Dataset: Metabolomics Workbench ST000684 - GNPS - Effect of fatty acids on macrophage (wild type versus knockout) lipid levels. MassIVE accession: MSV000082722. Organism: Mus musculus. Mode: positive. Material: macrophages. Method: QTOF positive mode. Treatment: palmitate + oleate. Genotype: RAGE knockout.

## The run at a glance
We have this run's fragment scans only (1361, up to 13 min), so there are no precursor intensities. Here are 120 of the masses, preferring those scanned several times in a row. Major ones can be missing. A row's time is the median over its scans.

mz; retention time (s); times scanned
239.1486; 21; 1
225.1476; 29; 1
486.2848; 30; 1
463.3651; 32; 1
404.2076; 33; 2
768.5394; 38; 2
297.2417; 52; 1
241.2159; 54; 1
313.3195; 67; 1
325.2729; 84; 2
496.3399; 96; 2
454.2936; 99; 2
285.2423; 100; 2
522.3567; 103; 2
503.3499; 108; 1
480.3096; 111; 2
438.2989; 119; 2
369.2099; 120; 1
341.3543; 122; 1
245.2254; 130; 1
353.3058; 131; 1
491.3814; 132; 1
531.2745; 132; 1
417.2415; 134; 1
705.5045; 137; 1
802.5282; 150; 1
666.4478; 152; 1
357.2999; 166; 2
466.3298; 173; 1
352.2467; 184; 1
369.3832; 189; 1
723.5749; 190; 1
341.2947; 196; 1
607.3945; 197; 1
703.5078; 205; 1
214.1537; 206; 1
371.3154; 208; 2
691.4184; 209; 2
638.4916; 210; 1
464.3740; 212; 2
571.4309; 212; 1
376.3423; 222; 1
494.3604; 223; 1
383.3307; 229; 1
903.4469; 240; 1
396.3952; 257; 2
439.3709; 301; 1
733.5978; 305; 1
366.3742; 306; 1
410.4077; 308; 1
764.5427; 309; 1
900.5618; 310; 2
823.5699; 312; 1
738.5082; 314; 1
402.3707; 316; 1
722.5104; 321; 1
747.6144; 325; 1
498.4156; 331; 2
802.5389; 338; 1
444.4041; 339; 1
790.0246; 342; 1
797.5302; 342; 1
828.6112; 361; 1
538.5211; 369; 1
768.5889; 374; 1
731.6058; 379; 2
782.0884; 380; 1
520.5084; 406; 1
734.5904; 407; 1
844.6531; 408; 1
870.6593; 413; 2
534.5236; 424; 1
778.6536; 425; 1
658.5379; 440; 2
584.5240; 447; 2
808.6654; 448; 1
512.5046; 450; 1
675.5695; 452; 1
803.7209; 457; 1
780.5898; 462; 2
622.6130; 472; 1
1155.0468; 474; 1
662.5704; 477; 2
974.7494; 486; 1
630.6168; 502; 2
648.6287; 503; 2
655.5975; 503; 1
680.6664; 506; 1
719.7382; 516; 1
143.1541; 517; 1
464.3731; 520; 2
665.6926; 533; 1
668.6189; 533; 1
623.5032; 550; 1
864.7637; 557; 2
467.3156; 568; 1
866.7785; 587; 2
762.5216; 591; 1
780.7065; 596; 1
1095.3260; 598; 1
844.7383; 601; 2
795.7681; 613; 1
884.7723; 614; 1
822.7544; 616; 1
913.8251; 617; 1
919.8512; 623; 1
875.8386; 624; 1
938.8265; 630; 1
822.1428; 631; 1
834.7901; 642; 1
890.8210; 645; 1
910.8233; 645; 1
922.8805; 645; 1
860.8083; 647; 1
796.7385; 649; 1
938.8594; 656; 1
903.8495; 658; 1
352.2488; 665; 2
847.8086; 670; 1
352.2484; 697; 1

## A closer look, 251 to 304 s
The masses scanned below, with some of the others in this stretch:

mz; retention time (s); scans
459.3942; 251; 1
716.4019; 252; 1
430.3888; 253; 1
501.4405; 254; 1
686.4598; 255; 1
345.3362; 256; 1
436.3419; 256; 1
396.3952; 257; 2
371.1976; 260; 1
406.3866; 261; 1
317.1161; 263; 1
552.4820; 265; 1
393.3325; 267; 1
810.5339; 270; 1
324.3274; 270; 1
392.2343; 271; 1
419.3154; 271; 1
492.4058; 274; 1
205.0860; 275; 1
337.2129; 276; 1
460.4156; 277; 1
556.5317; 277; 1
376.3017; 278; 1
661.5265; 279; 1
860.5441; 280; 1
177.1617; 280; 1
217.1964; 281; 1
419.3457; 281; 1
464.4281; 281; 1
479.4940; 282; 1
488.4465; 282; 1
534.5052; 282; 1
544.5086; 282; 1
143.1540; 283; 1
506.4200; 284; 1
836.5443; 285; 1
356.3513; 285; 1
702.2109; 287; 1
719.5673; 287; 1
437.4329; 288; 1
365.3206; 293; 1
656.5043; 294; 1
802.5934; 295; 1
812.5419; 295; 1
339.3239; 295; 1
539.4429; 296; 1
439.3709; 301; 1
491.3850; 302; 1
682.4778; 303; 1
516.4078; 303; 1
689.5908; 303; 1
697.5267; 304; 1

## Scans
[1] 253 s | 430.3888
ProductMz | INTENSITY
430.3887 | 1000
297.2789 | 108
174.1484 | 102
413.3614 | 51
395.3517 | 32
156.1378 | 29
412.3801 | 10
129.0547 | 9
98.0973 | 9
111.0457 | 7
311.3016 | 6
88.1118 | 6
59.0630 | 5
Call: Composition C25H52NO4+; not identified further. Estimated probability 1.00. Class: Fatty Acyls.
Peaks: m/z 88.1118 C5H14N+ | m/z 98.0973 C6H12N+ | m/z 129.0547 C6H9O3+ | m/z 156.1378 C9H18NO+ | m/z 174.1484 C9H20NO2+ | m/z 297.2789 C19H37O2+ | m/z 395.3517 C25H47O3+ (loss of H2O + NH3) | m/z 412.3801 C25H50NO3+ (loss of H2O) | m/z 413.3614 C25H49O4+ (loss of NH3) | m/z 430.3887 C25H52NO4+ (precursor)

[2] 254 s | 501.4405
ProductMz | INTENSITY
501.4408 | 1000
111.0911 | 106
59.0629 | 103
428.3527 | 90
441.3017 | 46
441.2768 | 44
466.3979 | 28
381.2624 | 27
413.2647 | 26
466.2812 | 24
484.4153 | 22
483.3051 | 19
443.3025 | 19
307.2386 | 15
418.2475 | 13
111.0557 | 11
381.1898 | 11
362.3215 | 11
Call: Losses from the precursor: NH3 to 484.4153. Small ions: 111.0911 C6H11N2+, 111.0557 C5H7N2O+.

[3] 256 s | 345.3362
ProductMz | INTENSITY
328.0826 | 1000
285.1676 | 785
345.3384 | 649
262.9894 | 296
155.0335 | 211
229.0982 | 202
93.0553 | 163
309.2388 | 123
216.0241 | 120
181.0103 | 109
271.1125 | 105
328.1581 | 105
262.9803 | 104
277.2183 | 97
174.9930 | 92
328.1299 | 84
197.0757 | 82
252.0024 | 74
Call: Tentative composition C21H45O3+. Some main peaks are unassigned, so the spectrum may be mixed.

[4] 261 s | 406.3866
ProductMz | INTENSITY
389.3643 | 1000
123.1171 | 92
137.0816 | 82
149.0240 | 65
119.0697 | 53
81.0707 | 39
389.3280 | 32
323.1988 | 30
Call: Small ions: 123.1171 C9H15+, 119.0697 C5H11O3+.

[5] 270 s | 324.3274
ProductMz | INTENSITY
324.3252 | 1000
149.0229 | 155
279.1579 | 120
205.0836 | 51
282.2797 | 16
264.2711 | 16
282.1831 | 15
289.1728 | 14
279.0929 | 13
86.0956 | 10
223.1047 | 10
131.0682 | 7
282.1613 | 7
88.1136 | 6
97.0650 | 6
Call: Losses from the precursor: C3H6 to 282.2797. Small ions: 86.0956 C5H12N+.

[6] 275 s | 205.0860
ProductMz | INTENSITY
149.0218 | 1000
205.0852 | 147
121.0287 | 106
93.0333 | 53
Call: Composition C12H13O3+; not identified further. Some main peaks are unassigned, so the spectrum may be mixed.

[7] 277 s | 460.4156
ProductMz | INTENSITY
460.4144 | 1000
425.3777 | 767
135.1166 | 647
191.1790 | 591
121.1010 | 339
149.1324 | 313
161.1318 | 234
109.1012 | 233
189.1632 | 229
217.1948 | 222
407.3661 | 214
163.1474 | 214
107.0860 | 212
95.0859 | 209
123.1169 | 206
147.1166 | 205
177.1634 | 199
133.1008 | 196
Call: Likely formula C30H50O2 ([M+NH4]+, ion C30H54NO2+). Estimated probability 0.97. Class: Prenol lipids.
Peaks: m/z 95.0859 C7H11+ | m/z 107.0860 C8H11+ | m/z 109.1012 C8H13+ | m/z 121.1010 C9H13+ | m/z 123.1169 C9H15+ | m/z 133.1008 C10H13+ | m/z 135.1166 C10H15+ | m/z 147.1166 C11H15+ | m/z 149.1324 C11H17+ | m/z 161.1318 C12H17+ | m/z 163.1474 C12H19+ | m/z 177.1634 C13H21+ | m/z 189.1632 C14H21+ | m/z 191.1790 C14H23+ | m/z 217.1948 C16H25+ | m/z 407.3661 C30H47+ (loss of 2 H2O + NH3) | m/z 425.3777 C30H49O+ (loss of H2O + NH3) | m/z 460.4144 C30H54NO2+ (precursor)
Possible structures for C30H50O2 [M+NH4]+ (probability): diepoxysqualene, CC(=CCCC=C(C)CCC=C(C)CCC1OC1(C)C)CCC=C(C)CCC1OC1(C)C: 0.21 | CC(=CCCC=C(C)CCC1OC1(C)C)CCC=C(C)CCC=C(C)CCC1OC1(C)C: 0.04 | Lup-20(29)-ene-2alpha,3beta-diol, C=C(C)C1CCC2(C)CCC3(C)C(CCC4C5(C)CC(O)C(O)C(C)(C)C5CCC43C)C12: 0.03 | none of these: 0.72

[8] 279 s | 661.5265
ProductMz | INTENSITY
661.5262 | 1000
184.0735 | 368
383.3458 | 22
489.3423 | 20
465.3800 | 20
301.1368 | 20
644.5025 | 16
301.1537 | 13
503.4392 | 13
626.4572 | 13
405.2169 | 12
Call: Lipid: SM 31:1;O2 (C36H73N2O6P, [M+H]+).
Peaks: m/z 184.0735 C5H15NO4P+ | m/z 465.3800 C24H54N2O4P+ | m/z 489.3423 C25H50N2O5P+ | m/z 644.5025 C36H71NO6P+ (loss of NH3) | m/z 661.5262 C36H74N2O6P+ (precursor)

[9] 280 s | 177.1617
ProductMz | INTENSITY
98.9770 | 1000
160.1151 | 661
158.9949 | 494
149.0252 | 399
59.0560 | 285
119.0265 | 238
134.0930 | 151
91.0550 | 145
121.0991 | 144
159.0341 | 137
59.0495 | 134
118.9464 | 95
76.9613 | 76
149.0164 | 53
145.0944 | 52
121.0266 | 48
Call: Losses from the precursor: C4H8 to 121.0991. Small ions: 59.0495 C3H7O+.

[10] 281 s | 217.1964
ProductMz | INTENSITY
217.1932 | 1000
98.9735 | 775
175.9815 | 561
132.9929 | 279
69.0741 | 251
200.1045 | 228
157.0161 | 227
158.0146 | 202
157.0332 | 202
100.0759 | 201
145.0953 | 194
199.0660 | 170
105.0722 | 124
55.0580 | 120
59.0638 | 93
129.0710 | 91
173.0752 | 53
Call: Tentative composition C16H25+. A better scan would help confirm this.

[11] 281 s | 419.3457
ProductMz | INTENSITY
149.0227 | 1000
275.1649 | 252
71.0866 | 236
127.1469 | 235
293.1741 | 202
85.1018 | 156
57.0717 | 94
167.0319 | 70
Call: Small ions: 85.1018 C6H13+, 71.0866 C5H11+.

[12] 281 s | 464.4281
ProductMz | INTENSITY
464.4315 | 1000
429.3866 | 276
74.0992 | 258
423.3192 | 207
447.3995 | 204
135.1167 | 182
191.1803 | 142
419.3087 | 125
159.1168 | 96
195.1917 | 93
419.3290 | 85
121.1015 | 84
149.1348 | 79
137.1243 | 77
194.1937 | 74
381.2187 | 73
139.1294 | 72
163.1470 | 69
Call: Losses from the precursor: NH3 to 447.3995. Small ions: 159.1168 C12H15+, 135.1167 C10H15+, 121.1015 C9H13+.

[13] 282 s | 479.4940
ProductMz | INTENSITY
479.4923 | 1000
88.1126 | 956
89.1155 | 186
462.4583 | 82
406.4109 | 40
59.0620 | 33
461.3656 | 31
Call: Small ions: 88.1126 C5H14N+. Tentative formulas, best first: C31H63N2O+ 0.31.

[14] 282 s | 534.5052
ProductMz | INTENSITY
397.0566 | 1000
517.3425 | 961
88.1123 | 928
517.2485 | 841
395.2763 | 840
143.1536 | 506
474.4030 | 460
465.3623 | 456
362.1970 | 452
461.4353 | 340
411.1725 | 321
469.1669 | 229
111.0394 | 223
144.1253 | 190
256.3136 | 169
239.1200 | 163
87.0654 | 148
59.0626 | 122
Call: Small ions: 143.1536 C8H19N2+, 88.1123 C5H14N+.

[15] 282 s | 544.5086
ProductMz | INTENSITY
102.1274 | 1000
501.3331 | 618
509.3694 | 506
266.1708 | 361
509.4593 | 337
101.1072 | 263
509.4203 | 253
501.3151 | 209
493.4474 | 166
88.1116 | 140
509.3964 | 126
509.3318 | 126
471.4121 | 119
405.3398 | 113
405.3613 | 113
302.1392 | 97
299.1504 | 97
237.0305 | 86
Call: Small ions: 102.1274 C6H16N+, 101.1072 C5H13N2+, 88.1116 C5H14N+.

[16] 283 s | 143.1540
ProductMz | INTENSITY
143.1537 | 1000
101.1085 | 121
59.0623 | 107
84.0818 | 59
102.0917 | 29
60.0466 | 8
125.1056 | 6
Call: Tentative composition C8H19N2+. The call may need more than this one scan.

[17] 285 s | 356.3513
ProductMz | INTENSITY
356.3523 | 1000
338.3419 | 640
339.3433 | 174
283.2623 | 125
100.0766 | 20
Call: Composition C22H46NO2+; not identified further. Estimated probability 0.99.
Peaks: m/z 283.2623 C18H35O2+ (loss of C4H11N) | m/z 338.3419 C22H44NO+ (loss of H2O) | m/z 356.3523 C22H46NO2+ (precursor)
Possible structures for C22H45NO2 [M+H]+ (probability): 2-(diethylamino)ethyl hexadecanoate, CCCCCCCCCCCCCCCC(=O)OCCN(CC)CC: 0.10 | none of these: 0.90

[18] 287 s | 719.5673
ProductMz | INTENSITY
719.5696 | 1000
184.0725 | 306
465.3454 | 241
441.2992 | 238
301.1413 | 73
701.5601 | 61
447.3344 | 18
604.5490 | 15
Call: Likely formula C39H79N2O7P ([M+H]+, ion C39H80N2O7P+). A better scan would help confirm this. Estimated probability 0.85.
Peaks: m/z 184.0725 C5H15NO4P+ | m/z 441.2992 C21H46O7P+ | m/z 465.3454 C23H50N2O5P+ | m/z 701.5601 C39H78N2O6P+ (loss of H2O) | m/z 719.5696 C39H80N2O7P+ (precursor)

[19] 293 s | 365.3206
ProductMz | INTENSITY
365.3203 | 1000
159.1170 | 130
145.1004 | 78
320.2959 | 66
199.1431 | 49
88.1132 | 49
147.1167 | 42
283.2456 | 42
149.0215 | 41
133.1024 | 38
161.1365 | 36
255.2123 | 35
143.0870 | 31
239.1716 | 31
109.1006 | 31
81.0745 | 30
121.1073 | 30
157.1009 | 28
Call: Tentative composition C27H41+. Another ion of the same compound would help confirm this.

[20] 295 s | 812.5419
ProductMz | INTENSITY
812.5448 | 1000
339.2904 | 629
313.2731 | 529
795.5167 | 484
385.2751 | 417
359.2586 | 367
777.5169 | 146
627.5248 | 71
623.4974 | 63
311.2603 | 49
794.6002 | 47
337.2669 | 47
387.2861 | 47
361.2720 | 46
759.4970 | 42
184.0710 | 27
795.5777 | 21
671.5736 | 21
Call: Composition C44H79NO10P+; not identified further. Estimated probability 0.99.
Peaks: m/z 313.2731 C19H37O3+ | m/z 339.2904 C21H39O3+ | m/z 359.2586 C23H35O3+ | m/z 361.2720 C23H37O3+ | m/z 385.2751 C25H37O3+ | m/z 759.4970 C44H72O8P+ (loss of 2 H2O + NH3) | m/z 795.5167 C44H76O10P+ (loss of NH3) | m/z 812.5448 C44H79NO10P+ (precursor)

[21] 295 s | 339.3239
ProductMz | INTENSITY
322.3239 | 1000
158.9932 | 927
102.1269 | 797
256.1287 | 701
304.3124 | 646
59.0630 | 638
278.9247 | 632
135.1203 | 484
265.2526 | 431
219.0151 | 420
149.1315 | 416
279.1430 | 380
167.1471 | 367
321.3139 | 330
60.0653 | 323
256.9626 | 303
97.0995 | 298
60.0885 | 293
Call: Composition C22H43O2+; not identified further. A better scan would help confirm this.

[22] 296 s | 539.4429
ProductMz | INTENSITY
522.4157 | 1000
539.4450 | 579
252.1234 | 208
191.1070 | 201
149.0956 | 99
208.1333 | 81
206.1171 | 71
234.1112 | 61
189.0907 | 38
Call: Tentative composition C31H59N2O5+. Estimated probability 0.56.
Peaks: m/z 149.0956 C10H13O+ | m/z 191.1070 C12H15O2+ | m/z 206.1171 C12H16NO2+ | m/z 208.1333 C12H18NO2+ | m/z 234.1112 C13H16NO3+ | m/z 252.1234 C13H18NO4+ | m/z 522.4157 C31H56NO5+ (loss of NH3) | m/z 539.4450 C31H59N2O5+ (precursor)

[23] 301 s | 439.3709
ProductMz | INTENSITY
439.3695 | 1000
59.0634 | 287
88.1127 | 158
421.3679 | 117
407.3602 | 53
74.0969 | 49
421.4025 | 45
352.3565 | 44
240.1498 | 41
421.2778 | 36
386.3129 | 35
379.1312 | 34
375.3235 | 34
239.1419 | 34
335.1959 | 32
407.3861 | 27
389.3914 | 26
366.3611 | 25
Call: Small ions: 88.1127 C5H14N+, 74.0969 C4H12N+.

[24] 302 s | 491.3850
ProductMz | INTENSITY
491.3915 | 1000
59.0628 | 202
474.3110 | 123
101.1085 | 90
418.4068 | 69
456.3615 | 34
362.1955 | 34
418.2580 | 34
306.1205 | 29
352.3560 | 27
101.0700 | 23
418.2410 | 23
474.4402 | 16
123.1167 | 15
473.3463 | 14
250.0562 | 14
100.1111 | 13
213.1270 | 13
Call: Small ions: 123.1167 C9H15+, 101.0700 C4H9N2O+, 100.1111 C6H14N+.

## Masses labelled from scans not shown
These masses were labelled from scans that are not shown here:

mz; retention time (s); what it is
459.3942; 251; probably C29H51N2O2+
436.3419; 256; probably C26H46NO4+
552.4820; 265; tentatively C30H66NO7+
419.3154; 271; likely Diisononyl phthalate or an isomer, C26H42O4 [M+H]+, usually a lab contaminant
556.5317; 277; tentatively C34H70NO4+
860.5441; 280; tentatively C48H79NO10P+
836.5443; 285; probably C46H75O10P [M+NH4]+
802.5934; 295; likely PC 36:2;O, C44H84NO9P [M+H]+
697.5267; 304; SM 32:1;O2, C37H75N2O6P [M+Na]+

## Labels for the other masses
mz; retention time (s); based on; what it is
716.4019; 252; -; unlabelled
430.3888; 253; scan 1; C25H52NO4+
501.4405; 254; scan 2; unlabelled
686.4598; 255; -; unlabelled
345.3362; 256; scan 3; tentatively C21H45O3+ (the spectrum may be mixed)
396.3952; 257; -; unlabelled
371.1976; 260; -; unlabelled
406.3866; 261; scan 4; unlabelled
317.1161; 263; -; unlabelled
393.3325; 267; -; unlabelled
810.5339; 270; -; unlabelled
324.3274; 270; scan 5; unlabelled
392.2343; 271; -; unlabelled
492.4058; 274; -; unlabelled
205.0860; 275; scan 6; probably C12H13O3+ (the spectrum may be mixed)
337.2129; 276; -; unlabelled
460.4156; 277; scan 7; probably C30H50O2 [M+NH4]+
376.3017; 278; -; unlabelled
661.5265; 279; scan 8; SM 31:1;O2, C36H73N2O6P [M+H]+
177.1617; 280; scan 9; unlabelled
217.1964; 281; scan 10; tentatively C16H25+
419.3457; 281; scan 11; unlabelled
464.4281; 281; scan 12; unlabelled
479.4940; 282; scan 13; unlabelled
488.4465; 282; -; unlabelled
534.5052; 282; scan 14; unlabelled
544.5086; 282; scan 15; unlabelled
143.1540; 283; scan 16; tentatively C8H19N2+
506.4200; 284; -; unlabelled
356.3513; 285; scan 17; C22H46NO2+
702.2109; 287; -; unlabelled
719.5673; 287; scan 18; probably C39H79N2O7P [M+H]+
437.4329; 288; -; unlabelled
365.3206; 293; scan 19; tentatively C27H41+
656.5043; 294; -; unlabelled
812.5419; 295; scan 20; C44H79NO10P+
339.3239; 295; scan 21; probably C22H43O2+
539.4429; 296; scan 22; tentatively C31H59N2O5+
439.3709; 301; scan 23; unlabelled
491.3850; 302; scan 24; unlabelled
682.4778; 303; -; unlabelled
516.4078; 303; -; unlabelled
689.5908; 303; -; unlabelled